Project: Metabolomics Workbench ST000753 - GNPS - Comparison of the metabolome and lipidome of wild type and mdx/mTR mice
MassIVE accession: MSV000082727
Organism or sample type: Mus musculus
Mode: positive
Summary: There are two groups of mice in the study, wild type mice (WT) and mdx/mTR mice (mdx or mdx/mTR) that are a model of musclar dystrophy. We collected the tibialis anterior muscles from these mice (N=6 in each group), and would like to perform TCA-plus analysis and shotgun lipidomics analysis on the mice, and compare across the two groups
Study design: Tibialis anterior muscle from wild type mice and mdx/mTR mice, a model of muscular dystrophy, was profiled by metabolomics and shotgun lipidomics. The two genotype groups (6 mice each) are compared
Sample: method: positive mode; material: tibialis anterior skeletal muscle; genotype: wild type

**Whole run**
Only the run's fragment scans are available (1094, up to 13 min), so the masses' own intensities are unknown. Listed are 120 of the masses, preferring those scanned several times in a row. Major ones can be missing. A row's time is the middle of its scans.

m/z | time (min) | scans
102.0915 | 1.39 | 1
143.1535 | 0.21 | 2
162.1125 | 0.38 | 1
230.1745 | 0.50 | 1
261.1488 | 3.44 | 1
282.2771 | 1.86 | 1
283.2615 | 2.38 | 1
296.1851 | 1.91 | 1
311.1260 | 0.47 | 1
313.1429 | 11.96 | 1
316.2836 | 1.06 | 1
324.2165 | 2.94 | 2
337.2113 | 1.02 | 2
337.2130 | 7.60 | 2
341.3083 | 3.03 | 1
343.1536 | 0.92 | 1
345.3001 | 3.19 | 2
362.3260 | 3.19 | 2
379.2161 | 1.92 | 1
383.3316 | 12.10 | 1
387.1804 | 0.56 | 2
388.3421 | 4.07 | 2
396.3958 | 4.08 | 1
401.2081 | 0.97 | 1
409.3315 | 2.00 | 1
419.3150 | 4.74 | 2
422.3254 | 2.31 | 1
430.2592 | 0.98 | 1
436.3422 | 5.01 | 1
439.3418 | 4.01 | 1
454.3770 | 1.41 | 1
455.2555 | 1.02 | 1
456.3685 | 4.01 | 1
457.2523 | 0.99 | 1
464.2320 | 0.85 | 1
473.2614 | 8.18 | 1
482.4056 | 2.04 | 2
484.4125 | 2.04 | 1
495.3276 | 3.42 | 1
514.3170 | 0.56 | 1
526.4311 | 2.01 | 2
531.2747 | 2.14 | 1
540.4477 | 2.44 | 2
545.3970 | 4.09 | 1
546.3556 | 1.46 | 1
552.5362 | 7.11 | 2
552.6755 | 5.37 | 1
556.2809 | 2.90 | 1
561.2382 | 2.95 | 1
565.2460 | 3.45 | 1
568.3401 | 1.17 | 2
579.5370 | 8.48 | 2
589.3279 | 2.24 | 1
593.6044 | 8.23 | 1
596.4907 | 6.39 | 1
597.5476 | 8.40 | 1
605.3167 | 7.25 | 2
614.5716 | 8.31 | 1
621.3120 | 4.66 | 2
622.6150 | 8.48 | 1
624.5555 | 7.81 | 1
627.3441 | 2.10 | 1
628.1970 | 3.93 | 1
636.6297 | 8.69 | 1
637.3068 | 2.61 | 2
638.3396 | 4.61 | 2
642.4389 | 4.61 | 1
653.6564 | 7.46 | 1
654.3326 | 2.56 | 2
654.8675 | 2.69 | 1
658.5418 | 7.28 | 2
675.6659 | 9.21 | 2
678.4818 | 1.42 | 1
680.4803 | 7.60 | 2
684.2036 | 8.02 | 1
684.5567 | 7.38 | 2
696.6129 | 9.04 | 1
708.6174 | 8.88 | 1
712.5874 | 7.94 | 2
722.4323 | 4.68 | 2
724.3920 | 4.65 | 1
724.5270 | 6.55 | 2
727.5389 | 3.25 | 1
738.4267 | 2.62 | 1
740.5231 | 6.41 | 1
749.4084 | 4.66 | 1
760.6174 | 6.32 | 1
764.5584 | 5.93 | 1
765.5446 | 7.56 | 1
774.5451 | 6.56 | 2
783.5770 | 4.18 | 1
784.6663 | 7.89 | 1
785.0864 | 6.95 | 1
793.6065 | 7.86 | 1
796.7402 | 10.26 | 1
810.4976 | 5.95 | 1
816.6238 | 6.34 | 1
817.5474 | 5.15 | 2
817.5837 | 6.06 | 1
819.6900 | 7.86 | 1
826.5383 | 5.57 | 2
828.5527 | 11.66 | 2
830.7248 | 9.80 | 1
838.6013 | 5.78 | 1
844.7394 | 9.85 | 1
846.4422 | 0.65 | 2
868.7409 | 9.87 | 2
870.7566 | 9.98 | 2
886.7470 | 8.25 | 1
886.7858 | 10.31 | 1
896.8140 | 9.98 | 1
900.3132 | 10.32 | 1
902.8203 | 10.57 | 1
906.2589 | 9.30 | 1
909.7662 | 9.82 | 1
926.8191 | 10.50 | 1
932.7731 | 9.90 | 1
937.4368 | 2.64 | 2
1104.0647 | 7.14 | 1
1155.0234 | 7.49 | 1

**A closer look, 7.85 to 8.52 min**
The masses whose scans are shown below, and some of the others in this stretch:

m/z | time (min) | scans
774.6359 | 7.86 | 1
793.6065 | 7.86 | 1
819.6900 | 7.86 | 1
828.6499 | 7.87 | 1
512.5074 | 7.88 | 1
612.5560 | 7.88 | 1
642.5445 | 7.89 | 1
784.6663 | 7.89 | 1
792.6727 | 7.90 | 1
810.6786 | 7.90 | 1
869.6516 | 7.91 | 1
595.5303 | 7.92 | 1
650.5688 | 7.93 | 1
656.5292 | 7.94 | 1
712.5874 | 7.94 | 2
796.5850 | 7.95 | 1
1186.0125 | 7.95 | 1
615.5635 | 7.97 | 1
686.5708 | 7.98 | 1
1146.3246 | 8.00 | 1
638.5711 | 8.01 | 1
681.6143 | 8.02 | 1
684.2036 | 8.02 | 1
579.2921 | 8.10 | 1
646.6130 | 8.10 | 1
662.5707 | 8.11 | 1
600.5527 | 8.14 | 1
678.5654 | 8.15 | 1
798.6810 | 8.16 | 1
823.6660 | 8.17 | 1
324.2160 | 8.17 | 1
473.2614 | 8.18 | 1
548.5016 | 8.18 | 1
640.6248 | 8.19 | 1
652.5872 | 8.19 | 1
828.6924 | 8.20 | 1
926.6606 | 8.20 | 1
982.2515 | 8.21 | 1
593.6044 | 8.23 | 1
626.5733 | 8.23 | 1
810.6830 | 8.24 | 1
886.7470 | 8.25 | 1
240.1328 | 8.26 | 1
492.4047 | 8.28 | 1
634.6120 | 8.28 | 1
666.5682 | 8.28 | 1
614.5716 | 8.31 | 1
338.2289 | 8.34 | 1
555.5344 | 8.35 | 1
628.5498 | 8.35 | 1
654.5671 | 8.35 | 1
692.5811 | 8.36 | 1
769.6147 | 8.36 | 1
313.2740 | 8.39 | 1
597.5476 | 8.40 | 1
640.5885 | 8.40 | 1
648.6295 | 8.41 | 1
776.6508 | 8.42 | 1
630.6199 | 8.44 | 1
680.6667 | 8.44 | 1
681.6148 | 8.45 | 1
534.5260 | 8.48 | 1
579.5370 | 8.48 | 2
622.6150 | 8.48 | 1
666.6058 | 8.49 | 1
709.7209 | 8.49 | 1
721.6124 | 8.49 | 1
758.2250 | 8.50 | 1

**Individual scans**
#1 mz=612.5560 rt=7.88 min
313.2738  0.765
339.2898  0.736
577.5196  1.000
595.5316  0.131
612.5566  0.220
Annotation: Fragments are those of a diacylglycerol. Mass fits DG 16:0_18:1, C37H70O5, as [M+NH4]+.
Peak formulas, by exact mass: 612.5566 C37H74NO5+ (precursor); 595.5316 C37H71O5+ (NH3 lost); 577.5196 C37H69O4+ (H2O + NH3 lost); 339.2898 C21H39O3+; 313.2738 C19H37O3+

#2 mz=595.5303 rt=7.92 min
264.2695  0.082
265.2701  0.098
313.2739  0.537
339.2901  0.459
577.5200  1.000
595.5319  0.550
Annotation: Elutes with scan 1, and the two masses fit one molecule, C37H70O5, as [M+NH4]+ there and [M+H]+ here. That would make the ion C37H71O5+.
Peak formulas, by exact mass: 595.5319 C37H71O5+ (precursor); 577.5200 C37H69O4+ (H2O lost); 339.2901 C21H39O3+; 313.2739 C19H37O3+

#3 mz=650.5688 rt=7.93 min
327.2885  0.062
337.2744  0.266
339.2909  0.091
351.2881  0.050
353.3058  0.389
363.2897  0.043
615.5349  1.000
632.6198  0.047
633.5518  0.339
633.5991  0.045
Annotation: Likely formula C40H72O5 ([M+NH4]+, ion C40H76NO5+). (p = 0.98).
Peak formulas, by exact mass: 615.5349 C40H71O4+ (H2O + NH3 lost); 363.2897 C23H39O3+; 353.3058 C22H41O3+; 351.2881 C22H39O3+; 339.2909 C21H39O3+; 337.2744 C21H37O3+; 327.2885 C20H39O3+

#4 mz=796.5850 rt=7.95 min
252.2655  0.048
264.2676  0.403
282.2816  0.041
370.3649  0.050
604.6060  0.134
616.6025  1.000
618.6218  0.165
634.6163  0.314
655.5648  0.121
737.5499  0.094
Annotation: Probably PE 40:4, C45H82NO8P, as [M+H]+. (p = 0.73).
Peak formulas, by exact mass: 737.5499 C43H78O7P+ (C2H5NO lost); 655.5648 C43H75O4+; 616.6025 C41H78NO2+; 264.2676 C18H34N+

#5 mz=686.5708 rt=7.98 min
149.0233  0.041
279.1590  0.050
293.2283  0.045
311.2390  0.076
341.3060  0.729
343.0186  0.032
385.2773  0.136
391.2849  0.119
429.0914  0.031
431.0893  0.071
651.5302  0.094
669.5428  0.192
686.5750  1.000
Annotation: Tentative: DG 18:0_22:6 (C43H72O5, [M+NH4]+).
Peak formulas, by exact mass: 686.5750 C43H76NO5+ (precursor); 341.3060 C21H41O3+

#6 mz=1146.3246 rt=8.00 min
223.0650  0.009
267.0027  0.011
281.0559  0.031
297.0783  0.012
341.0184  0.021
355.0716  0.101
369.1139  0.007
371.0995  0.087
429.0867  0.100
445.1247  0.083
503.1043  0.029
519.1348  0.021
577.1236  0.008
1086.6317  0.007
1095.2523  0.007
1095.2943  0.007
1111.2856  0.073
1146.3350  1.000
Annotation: Likely siloxane background ion. (p = 0.95)

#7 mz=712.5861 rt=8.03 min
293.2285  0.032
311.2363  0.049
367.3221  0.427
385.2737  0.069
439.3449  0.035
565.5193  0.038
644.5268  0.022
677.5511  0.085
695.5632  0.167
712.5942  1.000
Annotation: Fragments are those of a diacylglycerol. Mass fits DG 20:1_22:6, C45H74O5, as [M+NH4]+.
Peak formulas, by exact mass: 712.5942 C45H78NO5+ (precursor); 695.5632 C45H75O5+ (NH3 lost); 677.5511 C45H73O4+ (H2O + NH3 lost); 644.5268 C40H70NO5+ (C5H8 lost); 565.5193 C36H69O4+; 385.2737 C25H37O3+; 367.3221 C23H43O3+; 311.2363 C22H31O+

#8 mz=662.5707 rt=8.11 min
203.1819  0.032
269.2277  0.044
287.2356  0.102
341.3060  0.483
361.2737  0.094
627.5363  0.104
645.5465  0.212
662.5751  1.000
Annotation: Fragments are those of a diacylglycerol. Mass fits DG 18:0_20:4, C41H72O5, as [M+NH4]+.
Peak formulas, by exact mass: 662.5751 C41H76NO5+ (precursor); 645.5465 C41H73O5+ (NH3 lost); 627.5363 C41H71O4+ (H2O + NH3 lost); 361.2737 C23H37O3+; 341.3060 C21H41O3+; 287.2356 C20H31O+; 269.2277 C20H29+

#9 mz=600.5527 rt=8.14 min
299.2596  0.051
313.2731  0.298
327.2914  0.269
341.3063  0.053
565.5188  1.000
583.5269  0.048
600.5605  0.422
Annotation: Ion formula C36H74NO5+; adduct and structure open. (p = 1.00). Likely class: Glycerolipids.
Peak formulas, by exact mass: 600.5605 C36H74NO5+ (precursor); 583.5269 C36H71O5+ (NH3 lost); 565.5188 C36H69O4+ (H2O + NH3 lost); 341.3063 C21H41O3+; 327.2914 C23H37N+•; 313.2731 C19H37O3+; 299.2596 C18H35O3+

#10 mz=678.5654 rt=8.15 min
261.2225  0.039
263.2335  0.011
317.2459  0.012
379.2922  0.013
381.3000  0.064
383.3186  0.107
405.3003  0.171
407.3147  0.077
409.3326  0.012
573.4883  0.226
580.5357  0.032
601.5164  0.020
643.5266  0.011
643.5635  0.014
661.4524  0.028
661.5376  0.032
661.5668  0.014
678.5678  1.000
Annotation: Likely formula C41H72O6 ([M+NH4]+, ion C41H76NO6+). (p = 0.96). Likely class: Glycerolipids.
Peak formulas, by exact mass: 678.5678 C41H76NO6+ (precursor); 661.5376 C41H73O6+ (NH3 lost); 643.5266 C41H71O5+ (H2O + NH3 lost); 601.5164 C39H69O4+ (C2H7NO2 lost); 573.4883 C37H65O4+; 409.3326 C25H45O4+; 407.3147 C25H43O4+; 405.3003 C25H41O4+; 381.3000 C23H41O4+; 317.2459 C21H33O2+; 261.2225 C18H29O+

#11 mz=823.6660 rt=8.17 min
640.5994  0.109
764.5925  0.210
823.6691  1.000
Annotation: [M+Na]+ of SM 41:1;O2, C46H93N2O6P. (p = 0.95).
Peak formulas, by exact mass: 823.6691 C46H93N2NaO6P+ (precursor); 764.5925 C43H84NNaO6P+ (C3H9N lost)

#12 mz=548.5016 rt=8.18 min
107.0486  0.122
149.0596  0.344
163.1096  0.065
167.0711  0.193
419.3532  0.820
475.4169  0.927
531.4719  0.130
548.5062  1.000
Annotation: [M+NH4]+ of C35H62O3; probably Irganox 1076, CCCCCCCCCCCCCCCCCCOC(=O)CCc1cc(C(C)(C)C)c(O)c(C(C)(C)C)c1 or a near isomer. (p = 0.77).
Peak formulas, by exact mass: 548.5062 C35H66NO3+ (precursor); 475.4169 C31H55O3+ (C4H11N lost); 419.3532 C27H47O3+; 167.0711 C9H11O3+; 149.0596 C9H9O2+; 107.0486 C7H7O+

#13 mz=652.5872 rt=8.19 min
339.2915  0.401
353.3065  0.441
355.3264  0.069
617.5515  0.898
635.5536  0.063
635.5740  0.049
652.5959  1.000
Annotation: The ion is best explained as C40H78NO5+.
Peak formulas, by exact mass: 617.5515 C40H73O4+ (H2O + NH3 lost); 353.3065 C22H41O3+; 339.2915 C24H37N+•

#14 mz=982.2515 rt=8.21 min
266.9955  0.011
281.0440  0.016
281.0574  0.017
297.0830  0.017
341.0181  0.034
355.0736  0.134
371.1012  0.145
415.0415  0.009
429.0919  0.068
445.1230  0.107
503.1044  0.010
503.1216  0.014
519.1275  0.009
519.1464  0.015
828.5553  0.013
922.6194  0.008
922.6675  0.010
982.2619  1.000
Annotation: Likely siloxane background ion. (p = 0.95)

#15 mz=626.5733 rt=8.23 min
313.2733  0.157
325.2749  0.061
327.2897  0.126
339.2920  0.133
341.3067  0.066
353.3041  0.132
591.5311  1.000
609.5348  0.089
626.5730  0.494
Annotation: Likely formula C38H72O5 ([M+NH4]+, ion C38H76NO5+). (p = 0.99).
Peak formulas, by exact mass: 626.5730 C38H76NO5+ (precursor); 591.5311 C38H71O4+ (H2O + NH3 lost); 353.3041 C22H41O3+; 339.2920 C24H37N+•; 327.2897 C20H39O3+; 325.2749 C20H37O3+; 313.2733 C19H37O3+

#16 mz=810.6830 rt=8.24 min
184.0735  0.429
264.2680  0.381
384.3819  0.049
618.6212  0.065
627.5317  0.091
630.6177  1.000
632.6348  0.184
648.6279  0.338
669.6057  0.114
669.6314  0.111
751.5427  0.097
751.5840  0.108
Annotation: HexCer 18:1;O2/24:1, C48H91NO8, [M+H]+; hexosylceramide by its class-specific fragments.
Peak formulas, by exact mass: 669.6057 C41H81O6+; 648.6279 C42H82NO3+; 632.6348 C42H82NO2+; 630.6177 C42H80NO2+; 618.6212 C41H80NO2+; 384.3819 C24H50NO2+; 264.2680 C18H34N+

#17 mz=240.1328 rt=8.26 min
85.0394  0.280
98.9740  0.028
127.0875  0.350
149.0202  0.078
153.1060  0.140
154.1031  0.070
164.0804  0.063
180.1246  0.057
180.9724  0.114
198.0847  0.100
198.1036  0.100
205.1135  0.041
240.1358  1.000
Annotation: Mass differences fit C3H6 to 198.0847. Fragments with one fitting formula: 85.0394 C3H5N2O+.

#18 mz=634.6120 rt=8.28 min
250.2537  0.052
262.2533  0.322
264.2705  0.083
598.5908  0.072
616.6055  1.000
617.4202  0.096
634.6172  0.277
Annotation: Tentative formulas, best first: C41H80NO3+, score 0.58. Top candidate: [M+H]+ of C41H79NO3. Assuming C41H80NO3+: peaks explained: 616.6055 C41H78NO2+, 598.5908 C41H76NO+, 262.2533 C18H32N+, 250.2537 C17H32N+.

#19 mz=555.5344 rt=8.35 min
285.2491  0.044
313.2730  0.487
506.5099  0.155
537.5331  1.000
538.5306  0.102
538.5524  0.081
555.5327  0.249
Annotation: Ion formula C35H71O4+; adduct and structure open. A better scan would help confirm this.

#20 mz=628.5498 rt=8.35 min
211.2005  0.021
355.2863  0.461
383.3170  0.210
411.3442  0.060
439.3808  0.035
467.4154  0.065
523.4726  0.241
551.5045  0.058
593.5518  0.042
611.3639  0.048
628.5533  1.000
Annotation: Ion formula C37H74NO6+; adduct and structure open. A better scan would help confirm this.

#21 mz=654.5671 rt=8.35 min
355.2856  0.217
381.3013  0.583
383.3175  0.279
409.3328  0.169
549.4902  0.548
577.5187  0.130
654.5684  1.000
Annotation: Ion formula C39H76NO6+; adduct and structure open. (p = 0.99).
Peak formulas, by exact mass: 654.5684 C39H76NO6+ (precursor); 577.5187 C37H69O4+ (C2H7NO2 lost); 409.3328 C25H45O4+; 383.3175 C23H43O4+; 381.3013 C23H41O4+; 355.2856 C21H39O4+

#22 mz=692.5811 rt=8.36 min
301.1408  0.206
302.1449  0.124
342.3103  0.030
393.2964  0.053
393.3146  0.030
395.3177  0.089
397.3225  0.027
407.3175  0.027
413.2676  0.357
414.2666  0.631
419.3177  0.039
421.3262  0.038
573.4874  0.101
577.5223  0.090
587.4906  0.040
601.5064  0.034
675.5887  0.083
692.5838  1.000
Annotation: Best ion formula, uncertain: C42H78NO6+. A better scan would help confirm this.

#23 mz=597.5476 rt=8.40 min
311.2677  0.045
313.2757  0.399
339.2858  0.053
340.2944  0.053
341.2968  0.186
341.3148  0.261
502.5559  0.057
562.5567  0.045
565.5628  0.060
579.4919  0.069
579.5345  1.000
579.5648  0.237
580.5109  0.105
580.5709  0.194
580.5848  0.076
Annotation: Best ion formula, uncertain: C37H73O5+. This ion alone may not settle the call.

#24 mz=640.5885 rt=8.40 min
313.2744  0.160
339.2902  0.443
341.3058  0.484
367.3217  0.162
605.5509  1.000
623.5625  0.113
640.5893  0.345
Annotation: Fragments are those of a diacylglycerol. Mass fits DG 36:1, C39H74O5, as [M+NH4]+.
Peak formulas, by exact mass: 640.5893 C39H78NO5+ (precursor); 623.5625 C39H75O5+ (NH3 lost); 605.5509 C39H73O4+ (H2O + NH3 lost); 367.3217 C23H43O3+; 341.3058 C21H41O3+; 339.2902 C21H39O3+; 313.2744 C19H37O3+

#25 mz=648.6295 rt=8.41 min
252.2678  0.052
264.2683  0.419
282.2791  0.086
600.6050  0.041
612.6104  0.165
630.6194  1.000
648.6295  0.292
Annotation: Level 3: Cer 18:1;O2/24:1 | C42H81NO3 | [M+H]+. Double-bond positions are not determined.
Peak formulas, by exact mass: 648.6295 C42H82NO3+ (precursor); 630.6194 C42H80NO2+ (H2O lost); 612.6104 C42H78NO+ (2 H2O lost); 600.6050 C41H78NO+ (CH4O2 lost); 282.2791 C18H36NO+; 264.2683 C18H34N+; 252.2678 C17H34N+

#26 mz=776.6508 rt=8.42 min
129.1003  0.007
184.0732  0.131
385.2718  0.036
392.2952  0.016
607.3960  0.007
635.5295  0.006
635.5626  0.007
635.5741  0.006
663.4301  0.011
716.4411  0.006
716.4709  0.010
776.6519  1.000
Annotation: ether phosphatidylcholine; PC O-36:0; C44H90NO7P; [M+H]+. Only the total of carbons and double bonds is known.
Peak formulas, by exact mass: 776.6519 C44H91NO7P+ (precursor); 635.5741 C37H80O5P+; 184.0732 C5H15NO4P+

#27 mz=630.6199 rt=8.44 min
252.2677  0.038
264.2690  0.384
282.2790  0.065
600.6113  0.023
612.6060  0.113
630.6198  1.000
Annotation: Comes out with scan 25, and together they fit one molecule, C42H81NO3, as [M+H]+ there and [M+H-H2O]+ here. So this ion is probably C42H80NO2+.
Peak formulas, by exact mass: 630.6198 C42H80NO2+ (precursor); 612.6060 C42H78NO+ (H2O lost); 282.2790 C18H36NO+; 264.2690 C18H34N+; 252.2677 C17H34N+

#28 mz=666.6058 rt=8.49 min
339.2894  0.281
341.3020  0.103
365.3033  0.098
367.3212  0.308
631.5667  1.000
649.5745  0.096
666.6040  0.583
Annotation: Fragments are those of a diacylglycerol. Mass fits DG 38:2, C41H76O5, as [M+NH4]+.
Peak formulas, by exact mass: 666.6040 C41H80NO5+ (precursor); 649.5745 C41H77O5+ (NH3 lost); 631.5667 C41H75O4+ (H2O + NH3 lost); 367.3212 C23H43O3+; 365.3033 C23H41O3+; 339.2894 C21H39O3+

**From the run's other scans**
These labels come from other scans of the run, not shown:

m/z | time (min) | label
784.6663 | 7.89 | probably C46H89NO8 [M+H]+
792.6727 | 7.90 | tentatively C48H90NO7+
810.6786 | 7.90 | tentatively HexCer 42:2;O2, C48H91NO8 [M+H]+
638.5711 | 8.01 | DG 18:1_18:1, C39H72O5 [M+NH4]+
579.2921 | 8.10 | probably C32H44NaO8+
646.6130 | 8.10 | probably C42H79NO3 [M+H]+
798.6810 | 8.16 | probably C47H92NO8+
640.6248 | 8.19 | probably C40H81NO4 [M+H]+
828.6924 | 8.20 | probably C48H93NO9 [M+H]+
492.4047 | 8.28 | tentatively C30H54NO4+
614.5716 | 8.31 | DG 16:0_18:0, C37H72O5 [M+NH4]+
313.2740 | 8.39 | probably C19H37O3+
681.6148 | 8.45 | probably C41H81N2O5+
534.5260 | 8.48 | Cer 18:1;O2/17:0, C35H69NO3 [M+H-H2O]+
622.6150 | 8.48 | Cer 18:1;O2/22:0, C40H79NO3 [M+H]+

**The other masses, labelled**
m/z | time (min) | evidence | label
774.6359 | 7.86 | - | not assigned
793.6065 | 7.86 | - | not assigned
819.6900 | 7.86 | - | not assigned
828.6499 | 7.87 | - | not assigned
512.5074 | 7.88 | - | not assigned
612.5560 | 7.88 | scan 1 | DG 16:0_18:1, C37H70O5 [M+NH4]+
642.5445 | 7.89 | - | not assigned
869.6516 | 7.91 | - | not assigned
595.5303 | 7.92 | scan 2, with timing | probably [M+H]+ of the molecule that gives 612.5560 (DG 16:0_18:1)
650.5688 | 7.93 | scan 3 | probably C40H72O5 [M+NH4]+
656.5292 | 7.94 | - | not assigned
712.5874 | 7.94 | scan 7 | DG 20:1_22:6, C45H74O5 [M+NH4]+
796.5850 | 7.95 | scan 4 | likely PE 40:4, C45H82NO8P [M+H]+
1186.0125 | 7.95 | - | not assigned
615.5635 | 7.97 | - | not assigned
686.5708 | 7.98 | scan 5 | tentatively DG 18:0_22:6 or an isomer, C43H72O5 [M+NH4]+
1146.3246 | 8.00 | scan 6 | probably a siloxane background ion
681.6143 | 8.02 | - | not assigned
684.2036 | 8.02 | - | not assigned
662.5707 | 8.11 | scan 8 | DG 18:0_20:4, C41H72O5 [M+NH4]+
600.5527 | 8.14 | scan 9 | C36H74NO5+
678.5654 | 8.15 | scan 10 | probably C41H72O6 [M+NH4]+
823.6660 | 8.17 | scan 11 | SM 41:1;O2, C46H93N2O6P [M+Na]+
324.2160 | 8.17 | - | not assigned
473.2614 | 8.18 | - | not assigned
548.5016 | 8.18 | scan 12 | likely Irganox 1076 or an isomer, C35H62O3 [M+NH4]+, usually a lab contaminant
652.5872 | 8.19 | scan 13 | C40H78NO5+
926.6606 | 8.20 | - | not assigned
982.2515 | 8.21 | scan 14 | probably a siloxane background ion
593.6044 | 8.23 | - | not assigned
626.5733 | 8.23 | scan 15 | probably C38H72O5 [M+NH4]+
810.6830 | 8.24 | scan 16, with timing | HexCer 18:1;O2/24:1, C48H91NO8 [M+H]+, though it may just be [M+H-H2O]+ of the molecule that gives 828.6924 (C48H93NO9)
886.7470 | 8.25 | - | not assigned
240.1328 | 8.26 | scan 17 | not assigned
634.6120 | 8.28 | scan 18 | not assigned
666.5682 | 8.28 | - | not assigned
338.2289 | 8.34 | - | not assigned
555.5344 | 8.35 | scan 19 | probably C35H71O4+
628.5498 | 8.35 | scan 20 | probably C37H74NO6+
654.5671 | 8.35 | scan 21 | C39H76NO6+
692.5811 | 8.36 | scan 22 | tentatively C42H78NO6+
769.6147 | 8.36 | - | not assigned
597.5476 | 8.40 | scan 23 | tentatively C37H73O5+
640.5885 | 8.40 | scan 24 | DG 36:1, C39H74O5 [M+NH4]+
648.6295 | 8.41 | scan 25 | Cer 18:1;O2/24:1, C42H81NO3 [M+H]+
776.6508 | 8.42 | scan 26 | PC O-36:0, C44H90NO7P [M+H]+
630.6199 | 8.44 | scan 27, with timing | probably [M+H-H2O]+ of the molecule that gives 648.6295 (Cer 18:1;O2/24:1)
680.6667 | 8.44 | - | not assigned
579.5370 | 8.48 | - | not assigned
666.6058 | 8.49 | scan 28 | DG 38:2, C41H76O5 [M+NH4]+
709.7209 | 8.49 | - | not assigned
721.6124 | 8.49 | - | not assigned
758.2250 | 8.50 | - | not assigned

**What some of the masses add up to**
- At 7.88 min, 2 masses probably come from one molecule, DG 16:0_18:1 (C37H70O5): 612.5560 [M+NH4]+ and 595.5303 [M+H]+.
- At 8.41 min, 2 masses probably come from one molecule, Cer 18:1;O2/24:1 (C42H81NO3): 648.6295 [M+H]+ and 630.6199 [M+H-H2O]+.